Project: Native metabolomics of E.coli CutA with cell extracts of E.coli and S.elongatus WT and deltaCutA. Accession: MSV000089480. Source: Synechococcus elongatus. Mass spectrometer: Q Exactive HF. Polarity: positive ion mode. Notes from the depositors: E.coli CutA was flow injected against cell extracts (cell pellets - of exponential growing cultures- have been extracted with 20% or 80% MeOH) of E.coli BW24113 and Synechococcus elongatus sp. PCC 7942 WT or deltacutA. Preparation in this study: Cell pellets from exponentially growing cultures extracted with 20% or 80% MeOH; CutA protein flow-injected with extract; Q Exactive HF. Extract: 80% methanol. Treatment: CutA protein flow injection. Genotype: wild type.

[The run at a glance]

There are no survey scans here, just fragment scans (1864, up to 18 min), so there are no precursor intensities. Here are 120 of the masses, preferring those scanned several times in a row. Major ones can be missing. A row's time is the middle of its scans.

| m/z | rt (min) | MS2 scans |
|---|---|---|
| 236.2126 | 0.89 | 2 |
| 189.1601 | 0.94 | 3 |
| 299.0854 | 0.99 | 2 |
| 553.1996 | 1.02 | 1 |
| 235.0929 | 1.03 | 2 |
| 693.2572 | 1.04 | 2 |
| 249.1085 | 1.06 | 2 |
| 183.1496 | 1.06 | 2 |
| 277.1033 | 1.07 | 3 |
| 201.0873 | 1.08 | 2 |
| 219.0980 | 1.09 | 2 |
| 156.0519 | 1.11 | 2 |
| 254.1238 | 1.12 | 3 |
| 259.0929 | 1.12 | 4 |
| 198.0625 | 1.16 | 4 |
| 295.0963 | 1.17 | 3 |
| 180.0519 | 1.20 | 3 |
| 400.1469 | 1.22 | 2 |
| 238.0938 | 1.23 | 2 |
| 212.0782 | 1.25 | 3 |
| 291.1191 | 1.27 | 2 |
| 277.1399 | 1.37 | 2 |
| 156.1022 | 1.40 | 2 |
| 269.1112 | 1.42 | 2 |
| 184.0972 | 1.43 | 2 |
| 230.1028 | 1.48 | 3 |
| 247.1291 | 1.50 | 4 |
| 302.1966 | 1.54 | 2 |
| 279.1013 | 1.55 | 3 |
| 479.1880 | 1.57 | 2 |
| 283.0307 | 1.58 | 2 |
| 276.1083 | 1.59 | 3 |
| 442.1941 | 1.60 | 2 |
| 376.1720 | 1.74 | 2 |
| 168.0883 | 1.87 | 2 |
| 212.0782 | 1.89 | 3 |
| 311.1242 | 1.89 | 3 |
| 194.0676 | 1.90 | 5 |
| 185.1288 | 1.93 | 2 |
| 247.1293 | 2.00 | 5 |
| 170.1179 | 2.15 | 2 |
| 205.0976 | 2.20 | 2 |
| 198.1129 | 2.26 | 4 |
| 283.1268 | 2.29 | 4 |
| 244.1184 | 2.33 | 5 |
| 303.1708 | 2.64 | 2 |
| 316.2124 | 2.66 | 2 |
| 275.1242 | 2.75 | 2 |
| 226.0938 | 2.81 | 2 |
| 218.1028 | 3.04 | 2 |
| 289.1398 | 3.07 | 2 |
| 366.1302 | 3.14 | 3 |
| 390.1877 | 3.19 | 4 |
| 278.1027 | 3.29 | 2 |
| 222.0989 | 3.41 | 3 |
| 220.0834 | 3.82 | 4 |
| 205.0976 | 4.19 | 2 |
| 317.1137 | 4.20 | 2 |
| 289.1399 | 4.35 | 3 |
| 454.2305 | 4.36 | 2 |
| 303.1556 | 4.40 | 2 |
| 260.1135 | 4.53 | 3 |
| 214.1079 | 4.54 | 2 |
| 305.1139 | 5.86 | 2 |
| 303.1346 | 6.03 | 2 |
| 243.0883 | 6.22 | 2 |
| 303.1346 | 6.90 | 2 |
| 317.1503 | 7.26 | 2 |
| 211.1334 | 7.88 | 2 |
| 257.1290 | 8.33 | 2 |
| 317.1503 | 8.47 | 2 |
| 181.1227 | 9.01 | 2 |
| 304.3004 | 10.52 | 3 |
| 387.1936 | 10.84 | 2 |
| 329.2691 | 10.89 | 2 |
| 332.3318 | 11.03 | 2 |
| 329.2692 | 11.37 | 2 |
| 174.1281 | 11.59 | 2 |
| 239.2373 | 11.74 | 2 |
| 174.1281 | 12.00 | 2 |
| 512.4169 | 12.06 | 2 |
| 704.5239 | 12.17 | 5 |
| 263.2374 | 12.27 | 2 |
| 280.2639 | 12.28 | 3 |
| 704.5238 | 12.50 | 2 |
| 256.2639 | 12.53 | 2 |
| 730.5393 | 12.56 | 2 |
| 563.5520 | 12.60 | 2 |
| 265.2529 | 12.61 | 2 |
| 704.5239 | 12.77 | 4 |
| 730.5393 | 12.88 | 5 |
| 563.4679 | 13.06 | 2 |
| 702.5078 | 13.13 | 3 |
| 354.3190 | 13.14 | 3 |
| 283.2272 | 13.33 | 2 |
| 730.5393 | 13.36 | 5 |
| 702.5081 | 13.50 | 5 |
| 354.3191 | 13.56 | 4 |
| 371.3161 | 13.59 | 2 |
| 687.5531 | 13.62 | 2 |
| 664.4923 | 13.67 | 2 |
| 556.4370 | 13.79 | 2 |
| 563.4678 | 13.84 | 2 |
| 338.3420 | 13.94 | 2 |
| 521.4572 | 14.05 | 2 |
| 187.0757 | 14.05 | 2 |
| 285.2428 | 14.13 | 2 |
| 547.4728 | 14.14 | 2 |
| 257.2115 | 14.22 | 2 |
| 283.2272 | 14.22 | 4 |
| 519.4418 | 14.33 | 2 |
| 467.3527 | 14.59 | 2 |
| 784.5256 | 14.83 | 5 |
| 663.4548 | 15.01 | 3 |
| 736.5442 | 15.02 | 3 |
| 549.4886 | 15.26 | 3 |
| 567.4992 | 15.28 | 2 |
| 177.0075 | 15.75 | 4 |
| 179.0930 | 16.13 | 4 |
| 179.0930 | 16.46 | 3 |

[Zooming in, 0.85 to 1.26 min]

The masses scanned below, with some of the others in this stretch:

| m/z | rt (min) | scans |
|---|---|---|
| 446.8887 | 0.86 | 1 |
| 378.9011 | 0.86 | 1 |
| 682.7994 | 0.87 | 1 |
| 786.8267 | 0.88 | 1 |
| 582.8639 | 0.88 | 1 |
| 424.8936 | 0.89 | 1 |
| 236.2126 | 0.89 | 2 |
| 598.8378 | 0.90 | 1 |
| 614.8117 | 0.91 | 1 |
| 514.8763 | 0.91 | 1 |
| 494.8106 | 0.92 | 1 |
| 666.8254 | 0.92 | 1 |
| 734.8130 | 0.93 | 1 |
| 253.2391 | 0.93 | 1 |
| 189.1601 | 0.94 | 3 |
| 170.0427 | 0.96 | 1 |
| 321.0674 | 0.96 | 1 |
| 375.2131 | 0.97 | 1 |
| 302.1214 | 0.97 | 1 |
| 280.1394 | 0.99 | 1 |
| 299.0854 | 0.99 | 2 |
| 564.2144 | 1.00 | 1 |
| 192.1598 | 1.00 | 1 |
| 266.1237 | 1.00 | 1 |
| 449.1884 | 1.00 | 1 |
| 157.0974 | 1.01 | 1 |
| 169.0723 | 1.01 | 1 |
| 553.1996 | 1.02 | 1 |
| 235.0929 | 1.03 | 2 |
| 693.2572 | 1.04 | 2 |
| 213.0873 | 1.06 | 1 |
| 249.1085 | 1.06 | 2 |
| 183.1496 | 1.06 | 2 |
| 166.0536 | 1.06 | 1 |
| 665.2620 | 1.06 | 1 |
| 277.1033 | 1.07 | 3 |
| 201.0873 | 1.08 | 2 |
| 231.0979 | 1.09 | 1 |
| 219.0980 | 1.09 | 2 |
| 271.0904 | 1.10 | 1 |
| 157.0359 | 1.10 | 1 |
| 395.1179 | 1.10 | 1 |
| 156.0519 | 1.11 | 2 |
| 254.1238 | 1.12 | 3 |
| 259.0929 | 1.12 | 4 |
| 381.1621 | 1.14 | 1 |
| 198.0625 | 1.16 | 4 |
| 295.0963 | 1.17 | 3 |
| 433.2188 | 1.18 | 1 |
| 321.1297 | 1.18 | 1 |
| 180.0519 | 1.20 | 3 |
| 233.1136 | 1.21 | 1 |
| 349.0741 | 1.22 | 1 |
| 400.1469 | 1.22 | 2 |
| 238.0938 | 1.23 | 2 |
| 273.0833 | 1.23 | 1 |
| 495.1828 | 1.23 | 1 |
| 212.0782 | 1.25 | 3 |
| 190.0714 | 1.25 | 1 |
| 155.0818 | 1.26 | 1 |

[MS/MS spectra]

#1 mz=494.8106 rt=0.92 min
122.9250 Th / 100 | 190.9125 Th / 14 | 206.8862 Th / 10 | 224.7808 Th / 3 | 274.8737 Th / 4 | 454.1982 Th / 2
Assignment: Likely inorganic or metal-containing ion.

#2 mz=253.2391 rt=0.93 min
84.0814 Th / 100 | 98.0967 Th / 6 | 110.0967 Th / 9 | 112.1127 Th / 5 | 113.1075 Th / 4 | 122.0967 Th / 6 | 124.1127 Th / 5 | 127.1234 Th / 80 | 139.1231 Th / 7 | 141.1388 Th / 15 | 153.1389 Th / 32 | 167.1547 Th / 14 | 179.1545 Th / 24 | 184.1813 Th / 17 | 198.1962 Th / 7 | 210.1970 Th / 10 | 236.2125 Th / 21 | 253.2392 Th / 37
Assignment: Ion formula C14H29N4+; adduct and structure open.
Assigned peaks:
84.0814 C5H10N+
98.0967 C6H12N+
110.0967 C7H12N+
112.1127 C7H14N+
113.1075 C6H13N2+
122.0967 C8H12N+
124.1127 C8H14N+
127.1234 C7H15N2+
139.1231 C8H15N2+
141.1388 C8H17N2+
153.1389 C9H17N2+
167.1547 C10H19N2+ loss of C4H10N2
179.1545 C11H19N2+ loss of C3H10N2
184.1813 C10H22N3+ loss of C4H7N
210.1970 C12H24N3+ loss of C2H5N
236.2125 C14H26N3+ loss of NH3
253.2392 C14H29N4+ precursor

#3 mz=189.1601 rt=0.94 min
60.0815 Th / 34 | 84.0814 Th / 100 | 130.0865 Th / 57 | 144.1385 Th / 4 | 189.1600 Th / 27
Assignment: Ion formula C9H21N2O2+; adduct and structure open. Class: Carboxylic acids and derivatives.
Assigned peaks:
60.0815 C3H10N+
84.0814 C5H10N+
130.0865 C6H12NO2+ loss of C3H9N
189.1600 C9H21N2O2+ precursor

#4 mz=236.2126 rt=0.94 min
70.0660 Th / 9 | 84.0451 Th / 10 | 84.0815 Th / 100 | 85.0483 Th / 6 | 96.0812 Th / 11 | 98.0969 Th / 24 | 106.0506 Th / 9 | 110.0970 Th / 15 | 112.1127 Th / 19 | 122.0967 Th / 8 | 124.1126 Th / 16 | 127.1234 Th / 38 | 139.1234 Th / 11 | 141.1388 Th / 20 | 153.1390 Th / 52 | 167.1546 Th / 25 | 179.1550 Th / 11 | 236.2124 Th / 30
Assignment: Ion formula C14H26N3+; adduct and structure open.
Assigned peaks:
70.0660 C4H8N+
84.0815 C5H10N+
96.0812 C6H10N+
98.0969 C6H12N+
110.0970 C7H12N+
112.1127 C7H14N+
122.0967 C8H12N+
124.1126 C8H14N+
127.1234 C7H15N2+
139.1234 C8H15N2+ loss of C6H11N
141.1388 C8H17N2+ loss of C6H9N
153.1390 C9H17N2+ loss of C5H9N
167.1546 C10H19N2+ loss of C4H7N
179.1550 C11H19N2+ loss of C3H7N
236.2124 C14H26N3+ precursor

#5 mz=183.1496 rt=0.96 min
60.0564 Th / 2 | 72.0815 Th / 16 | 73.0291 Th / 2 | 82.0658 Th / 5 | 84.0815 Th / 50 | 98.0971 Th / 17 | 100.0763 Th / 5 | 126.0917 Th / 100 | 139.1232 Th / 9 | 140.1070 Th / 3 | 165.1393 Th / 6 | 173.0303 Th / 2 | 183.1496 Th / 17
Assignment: Ion formula C10H19N2O+; adduct and structure open.
Assigned peaks:
72.0815 C4H10N+
82.0658 C5H8N+
84.0815 C5H10N+ loss of C5H9NO
98.0971 C6H12N+ loss of C4H7NO
100.0763 C5H10NO+ loss of C5H9N
126.0917 C7H12NO+ loss of C3H7N
139.1232 C8H15N2+ loss of C2H4O
165.1393 C10H17N2+ loss of H2O
183.1496 C10H19N2O+ precursor

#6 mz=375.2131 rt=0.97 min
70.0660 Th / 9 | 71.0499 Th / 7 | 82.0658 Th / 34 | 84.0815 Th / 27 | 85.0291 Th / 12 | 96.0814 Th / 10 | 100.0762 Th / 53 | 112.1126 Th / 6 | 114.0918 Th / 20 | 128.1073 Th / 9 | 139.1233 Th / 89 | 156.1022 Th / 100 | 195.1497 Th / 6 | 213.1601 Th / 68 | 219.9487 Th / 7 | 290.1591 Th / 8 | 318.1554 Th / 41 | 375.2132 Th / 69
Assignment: Ion C17H31N2O7+, likely [M+H]+ of C17H30N2O7; structure open.
Assigned peaks:
70.0660 C4H8N+
71.0499 C4H7O+
82.0658 C5H8N+
84.0815 C5H10N+
85.0291 C4H5O2+
96.0814 C6H10N+
100.0762 C5H10NO+
112.1126 C7H14N+
114.0918 C6H12NO+
128.1073 C7H14NO+
139.1233 C8H15N2+
156.1022 C8H14NO2+
195.1497 C11H19N2O+
213.1601 C11H21N2O2+
318.1554 C14H24NO7+ loss of C3H7N
375.2132 C17H31N2O7+ precursor

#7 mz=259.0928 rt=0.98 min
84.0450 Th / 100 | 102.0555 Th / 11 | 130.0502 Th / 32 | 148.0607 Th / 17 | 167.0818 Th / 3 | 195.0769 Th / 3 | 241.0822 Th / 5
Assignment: Ion formula C10H15N2O6+; adduct and structure open. Class: Carboxylic acids and derivatives.
Assigned peaks:
84.0450 C4H6NO+
102.0555 C4H8NO2+
130.0502 C5H8NO3+
148.0607 C5H10NO4+
241.0822 C10H13N2O5+ loss of H2O

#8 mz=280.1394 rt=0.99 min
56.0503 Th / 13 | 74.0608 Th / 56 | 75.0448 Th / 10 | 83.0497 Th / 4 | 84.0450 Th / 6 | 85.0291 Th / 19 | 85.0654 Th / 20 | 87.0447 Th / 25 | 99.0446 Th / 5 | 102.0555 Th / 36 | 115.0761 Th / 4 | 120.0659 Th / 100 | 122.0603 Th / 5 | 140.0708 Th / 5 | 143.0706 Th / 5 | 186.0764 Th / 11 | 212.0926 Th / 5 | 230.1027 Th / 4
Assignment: Ion formula C11H22NO7+; adduct and structure open.
Assigned peaks:
56.0503 C3H6N+
74.0608 C3H8NO+
75.0448 C3H7O2+
83.0497 C5H7O+
84.0450 C4H6NO+
85.0291 C4H5O2+
85.0654 C5H9O+
87.0447 C4H7O2+
99.0446 C5H7O2+
102.0555 C4H8NO2+
120.0659 C4H10NO3+
122.0603 C7H8NO+
140.0708 C7H10NO2+
143.0706 C7H11O3+
186.0764 C8H12NO4+
212.0926 C10H14NO4+
230.1027 C10H16NO5+

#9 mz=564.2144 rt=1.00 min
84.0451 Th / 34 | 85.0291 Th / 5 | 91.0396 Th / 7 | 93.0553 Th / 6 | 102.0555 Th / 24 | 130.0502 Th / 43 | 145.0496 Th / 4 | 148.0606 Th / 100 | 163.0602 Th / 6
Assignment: By mass alone: 130.0502 C5H8NO3+, 102.0555 C4H8NO2+, 93.0553 C3H9O3+, 91.0396 C3H7O3+, 85.0291 C4H5O2+, 84.0451 C4H6NO+. Often a marker: 84.0451 (glutamate or glutamine fragment); isomers are possible.

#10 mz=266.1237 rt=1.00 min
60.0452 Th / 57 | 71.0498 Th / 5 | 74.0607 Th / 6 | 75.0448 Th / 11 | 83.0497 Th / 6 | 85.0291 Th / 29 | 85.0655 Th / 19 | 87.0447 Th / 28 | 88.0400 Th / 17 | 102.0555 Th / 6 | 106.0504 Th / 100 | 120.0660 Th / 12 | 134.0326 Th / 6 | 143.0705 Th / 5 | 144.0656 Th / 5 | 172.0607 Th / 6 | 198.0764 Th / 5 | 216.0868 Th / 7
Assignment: Ion C10H20NO7+, likely [M+H]+ of C10H19NO7; structure open.
Assigned peaks:
60.0452 C2H6NO+
71.0498 C4H7O+
74.0607 C3H8NO+
75.0448 C3H7O2+
83.0497 C5H7O+
85.0291 C4H5O2+
85.0655 C5H9O+
87.0447 C4H7O2+
88.0400 C3H6NO2+
102.0555 C4H8NO2+
106.0504 C3H8NO3+
120.0660 C4H10NO3+
143.0705 C7H11O3+
144.0656 C6H10NO3+
172.0607 C7H10NO4+
198.0764 C9H12NO4+
216.0868 C9H14NO5+

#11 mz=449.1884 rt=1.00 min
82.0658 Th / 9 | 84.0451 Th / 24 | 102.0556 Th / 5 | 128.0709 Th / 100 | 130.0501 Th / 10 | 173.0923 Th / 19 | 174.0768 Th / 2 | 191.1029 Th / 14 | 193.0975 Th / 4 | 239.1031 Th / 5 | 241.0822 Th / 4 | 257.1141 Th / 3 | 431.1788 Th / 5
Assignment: Ion C17H29N4O10+, likely [M+H]+ of C17H28N4O10; structure open. Class: Carboxylic acids and derivatives.
Assigned peaks:
82.0658 C5H8N+
84.0451 C4H6NO+
102.0556 C4H8NO2+
128.0709 C6H10NO2+
130.0501 C5H8NO3+
173.0923 C7H13N2O3+
191.1029 C7H15N2O4+
193.0975 C10H13N2O2+
239.1031 C11H15N2O4+
431.1788 C17H27N4O9+ loss of H2O
Possible structures for C17H28N4O10 [M+H]+ (probability):
NC(CCCC(NC(=O)CCC(NC(=O)C(N)CCC(=O)O)C(=O)O)C(=O)O)C(=O)O (in silico) 11%
NC(CCCC(NC(=O)CCC(NC(=O)CCC(N)C(=O)O)C(=O)O)C(=O)O)C(=O)O (in silico) 7%
something else 82%

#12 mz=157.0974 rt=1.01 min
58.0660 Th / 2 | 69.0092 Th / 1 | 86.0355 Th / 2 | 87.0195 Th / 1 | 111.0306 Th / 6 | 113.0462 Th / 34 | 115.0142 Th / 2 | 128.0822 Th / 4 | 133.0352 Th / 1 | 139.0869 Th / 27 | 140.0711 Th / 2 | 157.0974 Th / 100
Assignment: Tentative composition C7H13N2O2+.

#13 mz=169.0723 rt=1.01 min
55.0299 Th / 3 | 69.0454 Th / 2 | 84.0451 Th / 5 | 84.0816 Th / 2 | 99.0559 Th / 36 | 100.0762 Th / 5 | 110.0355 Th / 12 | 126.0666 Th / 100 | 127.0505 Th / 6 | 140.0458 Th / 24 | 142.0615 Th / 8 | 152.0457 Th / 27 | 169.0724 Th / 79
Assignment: Ion formula C6H9N4O2+; adduct and structure open.
Assigned peaks:
84.0451 C4H6NO+ loss of C2H3N3O
99.0559 C4H7N2O+ loss of C2H2N2O
110.0355 C4H4N3O+ loss of C2H5NO
126.0666 C5H8N3O+ loss of HNCO
127.0505 C5H7N2O2+ loss of CH2N2
140.0458 C5H6N3O2+ loss of CH3N
142.0615 C5H8N3O2+ loss of HCN
152.0457 C6H6N3O2+ loss of NH3
169.0724 C6H9N4O2+ precursor

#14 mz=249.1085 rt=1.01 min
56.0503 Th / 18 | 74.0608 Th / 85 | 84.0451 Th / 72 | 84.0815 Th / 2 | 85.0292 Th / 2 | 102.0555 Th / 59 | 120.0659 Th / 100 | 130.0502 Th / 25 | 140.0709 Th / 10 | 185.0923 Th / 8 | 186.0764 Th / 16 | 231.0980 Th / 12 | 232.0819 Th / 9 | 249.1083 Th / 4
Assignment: Ion formula C9H17N2O6+; adduct and structure open.
Assigned peaks:
56.0503 C3H6N+
74.0608 C3H8NO+
84.0451 C4H6NO+
102.0555 C4H8NO2+
120.0659 C4H10NO3+
130.0502 C5H8NO3+
140.0709 C7H10NO2+
185.0923 C8H13N2O3+ loss of CH2O2 + H2O
186.0764 C8H12NO4+ loss of CH5NO2
231.0980 C9H15N2O5+ loss of H2O
232.0819 C9H14NO6+ loss of NH3
249.1083 C9H17N2O6+ precursor

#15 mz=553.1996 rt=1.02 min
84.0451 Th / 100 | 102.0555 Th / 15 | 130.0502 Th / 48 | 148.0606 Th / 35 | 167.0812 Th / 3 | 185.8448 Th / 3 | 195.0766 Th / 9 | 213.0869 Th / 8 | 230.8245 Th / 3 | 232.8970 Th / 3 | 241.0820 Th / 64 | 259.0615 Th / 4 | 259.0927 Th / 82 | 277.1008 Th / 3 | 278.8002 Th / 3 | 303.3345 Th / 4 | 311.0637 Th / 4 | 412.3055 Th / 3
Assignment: Ion formula C20H33N4O14+; adduct and structure open. Class: Carboxylic acids and derivatives.
Assigned peaks:
84.0451 C4H6NO+
102.0555 C4H8NO2+
130.0502 C5H8NO3+
148.0606 C5H10NO4+
195.0766 C9H11N2O3+
213.0869 C9H13N2O4+
241.0820 C10H13N2O5+
259.0615 C14H11O5+
259.0927 C10H15N2O6+

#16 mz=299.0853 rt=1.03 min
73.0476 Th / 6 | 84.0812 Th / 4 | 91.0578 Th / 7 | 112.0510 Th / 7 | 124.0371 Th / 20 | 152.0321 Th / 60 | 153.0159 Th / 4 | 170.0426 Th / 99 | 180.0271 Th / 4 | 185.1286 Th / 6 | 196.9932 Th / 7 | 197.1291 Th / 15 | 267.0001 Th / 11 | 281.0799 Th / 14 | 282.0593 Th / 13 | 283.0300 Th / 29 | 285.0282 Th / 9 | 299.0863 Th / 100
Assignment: Tentatively .gamma.-Glutamyl-L-glutamic Acid, NC(CCC(=O)NC(CCC(=O)O)C(=O)O)C(=O)O (C10H16N2O7, [M+Na]+). Class: Carboxylic acids and derivatives.
Assigned peaks:
84.0812 C5H10N+
124.0371 C4H7NNaO2+
152.0321 C5H7NNaO3+
153.0159 C5H6NaO4+
170.0426 C5H9NNaO4+
282.0593 C10H13NNaO7+ loss of NH3
299.0863 C10H16N2NaO7+ precursor
Possible structures for C10H16N2O7 [M+Na]+ (probability):
.gamma.-Glutamyl-L-glutamic Acid, NC(CCC(=O)NC(CCC(=O)O)C(=O)O)C(=O)O 66%
Glu-glu, NC(CCC(=O)O)C(=O)NC(CCC(=O)O)C(=O)O 23%
something else 11%

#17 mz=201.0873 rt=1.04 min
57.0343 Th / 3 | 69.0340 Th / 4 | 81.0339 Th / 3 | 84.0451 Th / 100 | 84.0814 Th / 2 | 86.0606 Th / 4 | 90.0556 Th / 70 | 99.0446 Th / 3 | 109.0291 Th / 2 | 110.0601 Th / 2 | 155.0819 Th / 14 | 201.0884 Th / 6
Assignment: Ion formula C8H13N2O4+; adduct and structure open. Class: Carboxylic acids and derivatives.
Assigned peaks:
69.0340 C4H5O+
84.0451 C4H6NO+
90.0556 C3H8NO2+
155.0819 C7H11N2O2+ loss of CH2O2
201.0884 C8H13N2O4+ precursor

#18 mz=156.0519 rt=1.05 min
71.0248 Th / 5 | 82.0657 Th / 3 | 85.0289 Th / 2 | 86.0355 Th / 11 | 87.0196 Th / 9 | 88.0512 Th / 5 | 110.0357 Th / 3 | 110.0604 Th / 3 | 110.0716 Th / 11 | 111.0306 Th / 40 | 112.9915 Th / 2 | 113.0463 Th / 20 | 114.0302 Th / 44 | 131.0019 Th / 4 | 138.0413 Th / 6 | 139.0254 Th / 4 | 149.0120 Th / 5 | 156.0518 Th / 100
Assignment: Ion C4H6N5O2+, likely [M+H]+ of C4H5N5O2; structure open.
Assigned peaks:
71.0248 C2H3N2O+ loss of C2H3N3O
87.0196 C2H3N2O2+ loss of C2H3N3
114.0302 C3H4N3O2+ loss of CH2N2
139.0254 C4H3N4O2+ loss of NH3
156.0518 C4H6N5O2+ precursor
Possible structures for C4H5N5O2 [M+H]+ (probability):
2,4-diamino-5-nitroso-1H-pyrimidin-6-one, Nc1nc(N)c(N=O)c(=O)[nH]1 45%
Nc1nc(O)nc(NC=O)n1 (in silico) 8%
4-amino-6-oxo-1H-1,3,5-triazine-2-carboxamide, NC(=O)c1nc(N)nc(=O)[nH]1 4%
1-(2,5-dioxoimidazolidin-4-ylidene)guanidine, N=C(N)N=C1NC(=O)NC1=O 3%
something else 40%

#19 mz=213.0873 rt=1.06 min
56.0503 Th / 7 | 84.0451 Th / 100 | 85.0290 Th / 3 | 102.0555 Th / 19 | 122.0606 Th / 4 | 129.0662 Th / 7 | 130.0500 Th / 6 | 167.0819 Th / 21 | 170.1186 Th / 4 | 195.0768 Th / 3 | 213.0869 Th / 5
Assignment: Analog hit: Pyroglutamylglycine | O=C(O)CNC(=O)C1CCC(=O)N1 | [M+H]+ | delta +26.0157 | +C2H2. Formula C9H12N2O4, [M+H]+. Probably C2H2 more (two carbons and a double bond); the site is not known. The formula is firmer than the structure.
Assigned peaks:
56.0503 C3H6N+
84.0451 C4H6NO+
102.0555 C4H8NO2+
122.0606 C7H8NO+ loss of C2H5NO3
130.0500 C5H8NO3+ loss of C4H5NO
167.0819 C8H11N2O2+ loss of CH2O2
195.0768 C9H11N2O3+ loss of H2O
213.0869 C9H13N2O4+ precursor

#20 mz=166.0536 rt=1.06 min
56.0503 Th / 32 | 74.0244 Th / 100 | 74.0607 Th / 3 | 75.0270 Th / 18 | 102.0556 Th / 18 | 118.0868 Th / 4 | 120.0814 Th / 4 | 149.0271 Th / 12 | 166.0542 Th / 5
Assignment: [M+H]+ of Methionine sulfoxide (C5H11NO3S); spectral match. C(CC(N)C(=O)O)S(C)=O. Class: Organic acids and derivatives > Carboxylic acids and derivatives.
Assigned peaks:
56.0503 C3H6N+
74.0244 C2H4NO2+ loss of C3H8OS
74.0607 C3H8NO+ loss of C2H4O2S
102.0556 C4H8NO2+ loss of CH4OS
149.0271 C5H9O3S+ loss of NH3
166.0542 C5H12NO3S+ precursor

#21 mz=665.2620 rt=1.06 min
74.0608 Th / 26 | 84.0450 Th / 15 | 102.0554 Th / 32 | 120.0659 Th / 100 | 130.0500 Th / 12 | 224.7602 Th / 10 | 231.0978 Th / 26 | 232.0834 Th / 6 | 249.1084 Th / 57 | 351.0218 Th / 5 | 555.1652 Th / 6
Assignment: By mass alone: 130.0500 C5H8NO3+, 120.0659 C4H10NO3+, 102.0554 C4H8NO2+, 84.0450 C4H6NO+, 74.0608 C3H8NO+. Often a marker: 84.0450 (glutamate or glutamine fragment); isomers are possible.

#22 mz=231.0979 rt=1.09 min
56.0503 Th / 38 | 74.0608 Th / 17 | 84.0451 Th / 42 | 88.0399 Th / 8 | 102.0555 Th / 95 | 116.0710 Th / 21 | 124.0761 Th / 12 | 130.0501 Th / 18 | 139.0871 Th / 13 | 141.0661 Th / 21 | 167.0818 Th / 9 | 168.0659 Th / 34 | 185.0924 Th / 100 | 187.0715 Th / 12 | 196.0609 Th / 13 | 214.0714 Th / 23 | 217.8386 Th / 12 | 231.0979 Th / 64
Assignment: Ion formula C9H15N2O5+; adduct and structure open. Class: Carboxylic acids and derivatives.
Assigned peaks:
56.0503 C3H6N+
74.0608 C3H8NO+
84.0451 C4H6NO+
88.0399 C3H6NO2+
102.0555 C4H8NO2+
116.0710 C5H10NO2+
124.0761 C7H10NO+
130.0501 C5H8NO3+
139.0871 C7H11N2O+ loss of C2H4O4
141.0661 C6H9N2O2+ loss of C3H6O3
167.0818 C8H11N2O2+ loss of CH2O2 + H2O
168.0659 C8H10NO3+ loss of CH5NO2
185.0924 C8H13N2O3+ loss of CH2O2
187.0715 C7H11N2O4+ loss of C2H4O
196.0609 C9H10NO4+ loss of H2O + NH3
214.0714 C9H12NO5+ loss of NH3
231.0979 C9H15N2O5+ precursor

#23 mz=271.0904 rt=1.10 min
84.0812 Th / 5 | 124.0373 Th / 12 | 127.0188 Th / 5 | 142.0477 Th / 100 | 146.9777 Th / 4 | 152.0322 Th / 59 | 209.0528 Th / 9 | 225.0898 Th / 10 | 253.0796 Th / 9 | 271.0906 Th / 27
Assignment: Ion C9H16N2NaO6+, likely [M+Na]+ of C9H16N2O6; structure open. Class: Carboxylic acids and derivatives.
Assigned peaks:
84.0812 C5H10N+
124.0373 C4H7NNaO2+
142.0477 C4H9NNaO3+
152.0322 C5H7NNaO3+
253.0796 C9H14N2NaO5+ loss of H2O
271.0906 C9H16N2NaO6+ precursor
Possible structures for C9H16N2O6 [M+Na]+ (probability):
gamma-glutamylthreonine, CC(O)C(NC(=O)CCC(N)C(=O)O)C(=O)O 18%
Glu-Thr, CC(O)C(NC(=O)C(N)CCC(=O)O)C(=O)O 4%
something else 78%

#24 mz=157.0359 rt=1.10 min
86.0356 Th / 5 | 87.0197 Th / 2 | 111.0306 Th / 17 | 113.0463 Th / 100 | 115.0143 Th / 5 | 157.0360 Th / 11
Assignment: Ion C4H5N4O3+, likely [M+H]+ of C4H4N4O3; structure open.
Assigned peaks:
115.0143 C3H3N2O3+ loss of CH2N2
157.0360 C4H5N4O3+ precursor
Possible structures for C4H4N4O3 [M+H]+ (probability):
4-amino-6-oxo-1H-1,3,5-triazine-2-carboxylic acid, Nc1nc(C(=O)O)[nH]c(=O)n1 28%
3-amino-5-oxo-6H-1,2,4-triazine-6-carboxylic acid, NC1=NC(=O)C(C(=O)O)N=N1 6%
something else 66%

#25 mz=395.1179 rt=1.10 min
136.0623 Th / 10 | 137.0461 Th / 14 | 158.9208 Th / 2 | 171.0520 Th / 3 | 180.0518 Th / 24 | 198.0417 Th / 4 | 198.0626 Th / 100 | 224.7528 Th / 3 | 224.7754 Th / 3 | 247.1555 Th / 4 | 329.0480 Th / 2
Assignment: The ion at 198.0626 would be the monomer if this is a proton-bound dimer. By mass alone: 137.0461 C5H5N4O+, 136.0623 C5H6N5+.

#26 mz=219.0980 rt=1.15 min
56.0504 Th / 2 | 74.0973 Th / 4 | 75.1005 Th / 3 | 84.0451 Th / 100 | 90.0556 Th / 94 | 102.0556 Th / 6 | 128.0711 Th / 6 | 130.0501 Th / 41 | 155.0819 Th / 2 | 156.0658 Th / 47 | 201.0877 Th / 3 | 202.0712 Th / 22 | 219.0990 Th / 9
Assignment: [M+H]+ of Gamma-Glutamylalanine (C8H14N2O5); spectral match. CC(NC(=O)CCC(N)C(=O)O)C(=O)O. (Carboxylic acids and derivatives).
Assigned peaks:
56.0504 C3H6N+
84.0451 C4H6NO+
90.0556 C3H8NO2+
102.0556 C4H8NO2+
128.0711 C6H10NO2+ loss of C2H5NO3
130.0501 C5H8NO3+ loss of C3H7NO2
155.0819 C7H11N2O2+ loss of CH2O2 + H2O
156.0658 C7H10NO3+ loss of CH5NO2
201.0877 C8H13N2O4+ loss of H2O
202.0712 C8H12NO5+ loss of NH3
219.0990 C8H15N2O5+ precursor

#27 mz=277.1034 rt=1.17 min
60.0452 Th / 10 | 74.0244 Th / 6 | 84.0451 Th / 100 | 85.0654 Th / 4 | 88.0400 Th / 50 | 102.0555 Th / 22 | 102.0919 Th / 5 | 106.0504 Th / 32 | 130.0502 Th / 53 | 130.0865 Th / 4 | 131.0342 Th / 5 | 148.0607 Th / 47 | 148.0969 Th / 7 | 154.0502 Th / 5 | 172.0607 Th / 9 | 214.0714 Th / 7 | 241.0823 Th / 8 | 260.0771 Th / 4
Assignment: Appears at about the same time as scan 16, and together they fit one molecule, C10H16N2O7, as [M+Na]+ there and [M+H]+ here. So this ion is probably C10H17N2O7+.
Assigned peaks:
60.0452 C2H6NO+
74.0244 C2H4NO2+
84.0451 C4H6NO+
88.0400 C3H6NO2+
102.0555 C4H8NO2+
102.0919 C5H12NO+
106.0504 C3H8NO3+
130.0502 C5H8NO3+
131.0342 C5H7O4+
148.0607 C5H10NO4+
148.0969 C6H14NO3+
154.0502 C7H8NO3+
172.0607 C7H10NO4+
214.0714 C9H12NO5+ loss of CH5NO2
241.0823 C10H13N2O5+ loss of 2 H2O
260.0771 C10H14NO7+ loss of NH3
Possible structures for C10H16N2O7 [M+H]+ (probability):
CC(=O)OCC(NC(=O)CCC(N)C(=O)O)C(=O)O (in silico) 17%
something else 83%

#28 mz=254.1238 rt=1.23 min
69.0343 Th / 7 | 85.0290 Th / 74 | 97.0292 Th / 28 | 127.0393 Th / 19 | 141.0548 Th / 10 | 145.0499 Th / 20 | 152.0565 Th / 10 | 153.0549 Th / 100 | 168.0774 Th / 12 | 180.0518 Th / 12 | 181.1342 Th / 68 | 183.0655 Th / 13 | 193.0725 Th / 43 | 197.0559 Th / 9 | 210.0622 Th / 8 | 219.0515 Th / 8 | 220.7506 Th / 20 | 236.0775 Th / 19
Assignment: Ion C9H20NO7+, likely [M+NH4]+ of C9H16O7; structure open. A better scan would help confirm this.
Assigned peaks:
69.0343 C4H5O+
85.0290 C4H5O2+
97.0292 C5H5O2+
127.0393 C6H7O3+
141.0548 C7H9O3+
145.0499 C6H9O4+
152.0565 C4H10NO5+
153.0549 C8H9O3+
180.0518 C5H10NO6+ loss of C4H10O
183.0655 C9H11O4+
210.0622 C6H12NO7+ loss of C3H8
Possible structures for C9H16O7 [M+NH4]+ (probability):
CC(=O)COC1OC(CO)C(O)C(O)C1O 13%
2-(hydroxymethyl)-6-(oxiran-2-ylmethoxy)oxane-3,4,5-triol, OCC1OC(OCC2CO2)C(O)C(O)C1O 7%
COC1COC2C(O1)OC(CO)C(O)C2O 3%
something else 77%

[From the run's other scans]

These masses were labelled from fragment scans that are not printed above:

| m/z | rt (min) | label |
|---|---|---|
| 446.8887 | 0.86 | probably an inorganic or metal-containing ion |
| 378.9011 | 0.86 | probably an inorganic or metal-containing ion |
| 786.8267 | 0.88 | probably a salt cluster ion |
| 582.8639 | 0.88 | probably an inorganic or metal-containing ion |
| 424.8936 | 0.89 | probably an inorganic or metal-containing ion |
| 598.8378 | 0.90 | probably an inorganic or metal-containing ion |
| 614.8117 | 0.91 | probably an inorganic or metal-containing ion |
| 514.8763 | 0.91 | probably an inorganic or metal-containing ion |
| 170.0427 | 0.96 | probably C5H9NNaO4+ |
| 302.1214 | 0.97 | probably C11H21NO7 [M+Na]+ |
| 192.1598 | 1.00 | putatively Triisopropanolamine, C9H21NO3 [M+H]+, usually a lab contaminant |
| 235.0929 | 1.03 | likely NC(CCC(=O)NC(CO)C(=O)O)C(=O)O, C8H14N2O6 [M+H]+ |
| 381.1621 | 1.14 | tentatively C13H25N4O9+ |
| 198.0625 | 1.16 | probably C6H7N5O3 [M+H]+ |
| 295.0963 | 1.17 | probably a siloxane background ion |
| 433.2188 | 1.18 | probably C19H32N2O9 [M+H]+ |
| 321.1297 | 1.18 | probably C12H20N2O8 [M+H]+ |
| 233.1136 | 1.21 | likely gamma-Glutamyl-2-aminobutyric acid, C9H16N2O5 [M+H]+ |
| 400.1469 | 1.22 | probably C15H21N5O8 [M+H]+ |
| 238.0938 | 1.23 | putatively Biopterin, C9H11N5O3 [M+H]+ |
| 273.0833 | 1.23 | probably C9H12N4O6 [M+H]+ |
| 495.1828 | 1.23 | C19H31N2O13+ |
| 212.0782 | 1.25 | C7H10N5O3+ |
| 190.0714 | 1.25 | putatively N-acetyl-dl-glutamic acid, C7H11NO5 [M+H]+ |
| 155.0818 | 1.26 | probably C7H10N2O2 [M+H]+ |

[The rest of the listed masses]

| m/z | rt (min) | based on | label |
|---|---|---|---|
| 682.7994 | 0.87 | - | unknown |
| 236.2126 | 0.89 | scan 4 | C14H26N3+ |
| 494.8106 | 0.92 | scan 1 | probably an inorganic or metal-containing ion |
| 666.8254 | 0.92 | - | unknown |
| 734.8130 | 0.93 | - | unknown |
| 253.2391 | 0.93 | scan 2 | C14H29N4+ |
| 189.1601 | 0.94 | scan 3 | C9H21N2O2+ |
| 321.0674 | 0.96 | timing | probably [M+2Na-H]+ of the molecule that gives 299.0854 (tentatively .gamma.-Glutamyl-L-glutamic Acid) |
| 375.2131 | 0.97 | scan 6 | probably C17H30N2O7 [M+H]+ |
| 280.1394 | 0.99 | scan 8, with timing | probably [M+H]+ of the molecule that gives 302.1214 (C11H21NO7) |
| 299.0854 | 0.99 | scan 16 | tentatively .gamma.-Glutamyl-L-glutamic Acid, C10H16N2O7 [M+Na]+ |
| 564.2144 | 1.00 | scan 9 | unknown |
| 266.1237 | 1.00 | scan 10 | probably C10H19NO7 [M+H]+ |
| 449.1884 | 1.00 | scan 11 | probably C17H28N4O10 [M+H]+ |
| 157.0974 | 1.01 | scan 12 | tentatively C7H13N2O2+ |
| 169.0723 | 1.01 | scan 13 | C6H9N4O2+ |
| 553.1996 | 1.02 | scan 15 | C20H33N4O14+ |
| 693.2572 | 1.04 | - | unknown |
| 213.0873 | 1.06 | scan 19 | probably C9H12N2O4 [M+H]+ |
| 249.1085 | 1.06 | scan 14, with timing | probably [M+H]+ of the molecule that gives 271.0904 (C9H16N2O6) |
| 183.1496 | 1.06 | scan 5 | C10H19N2O+ |
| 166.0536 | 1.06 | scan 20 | putatively Methionine sulfoxide, C5H11NO3S [M+H]+ |
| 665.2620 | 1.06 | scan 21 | unknown |
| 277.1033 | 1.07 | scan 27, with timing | probably [M+H]+ of the molecule that gives 299.0854 (tentatively .gamma.-Glutamyl-L-glutamic Acid) |
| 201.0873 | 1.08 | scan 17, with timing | probably [M+H-H2O]+ of the molecule that gives 219.0980 (putatively Gamma-Glutamylalanine) |
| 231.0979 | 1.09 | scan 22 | C9H15N2O5+ |
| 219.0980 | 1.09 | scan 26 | putatively Gamma-Glutamylalanine, C8H14N2O5 [M+H]+ |
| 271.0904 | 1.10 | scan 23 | probably C9H16N2O6 [M+Na]+ |
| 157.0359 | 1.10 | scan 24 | probably C4H4N4O3 [M+H]+ |
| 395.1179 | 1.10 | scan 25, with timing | probably [2M+H]+ of the molecule that gives 198.0625 (C6H7N5O3) |
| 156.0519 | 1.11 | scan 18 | probably C4H5N5O2 [M+H]+ |
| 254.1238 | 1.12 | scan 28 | probably C9H16O7 [M+NH4]+ |
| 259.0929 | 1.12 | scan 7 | C10H15N2O6+ |
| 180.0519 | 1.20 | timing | probably [M+H-H2O]+ of the molecule that gives 198.0625 (C6H7N5O3) |
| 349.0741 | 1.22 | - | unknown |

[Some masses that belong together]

- At 0.97 min, 2 masses probably come from one molecule, C11H21NO7: 302.1214 [M+Na]+ and 280.1394 [M+H]+.
- At 0.99 min, 3 masses probably come from one molecule, tentatively .gamma.-Glutamyl-L-glutamic Acid (C10H16N2O7): 299.0854 [M+Na]+, 277.1033 [M+H]+ and 321.0674 [M+2Na-H]+.
- At 1.09 min, 2 masses probably come from one molecule, putatively Gamma-Glutamylalanine (C8H14N2O5): 219.0980 [M+H]+ and 201.0873 [M+H-H2O]+.
- At 1.10 min, 2 masses probably come from one molecule, C9H16N2O6: 271.0904 [M+Na]+ and 249.1085 [M+H]+.
- At 1.16 min, 3 masses probably come from one molecule, C6H7N5O3: 198.0625 [M+H]+, 180.0519 [M+H-H2O]+ and 395.1179 [2M+H]+.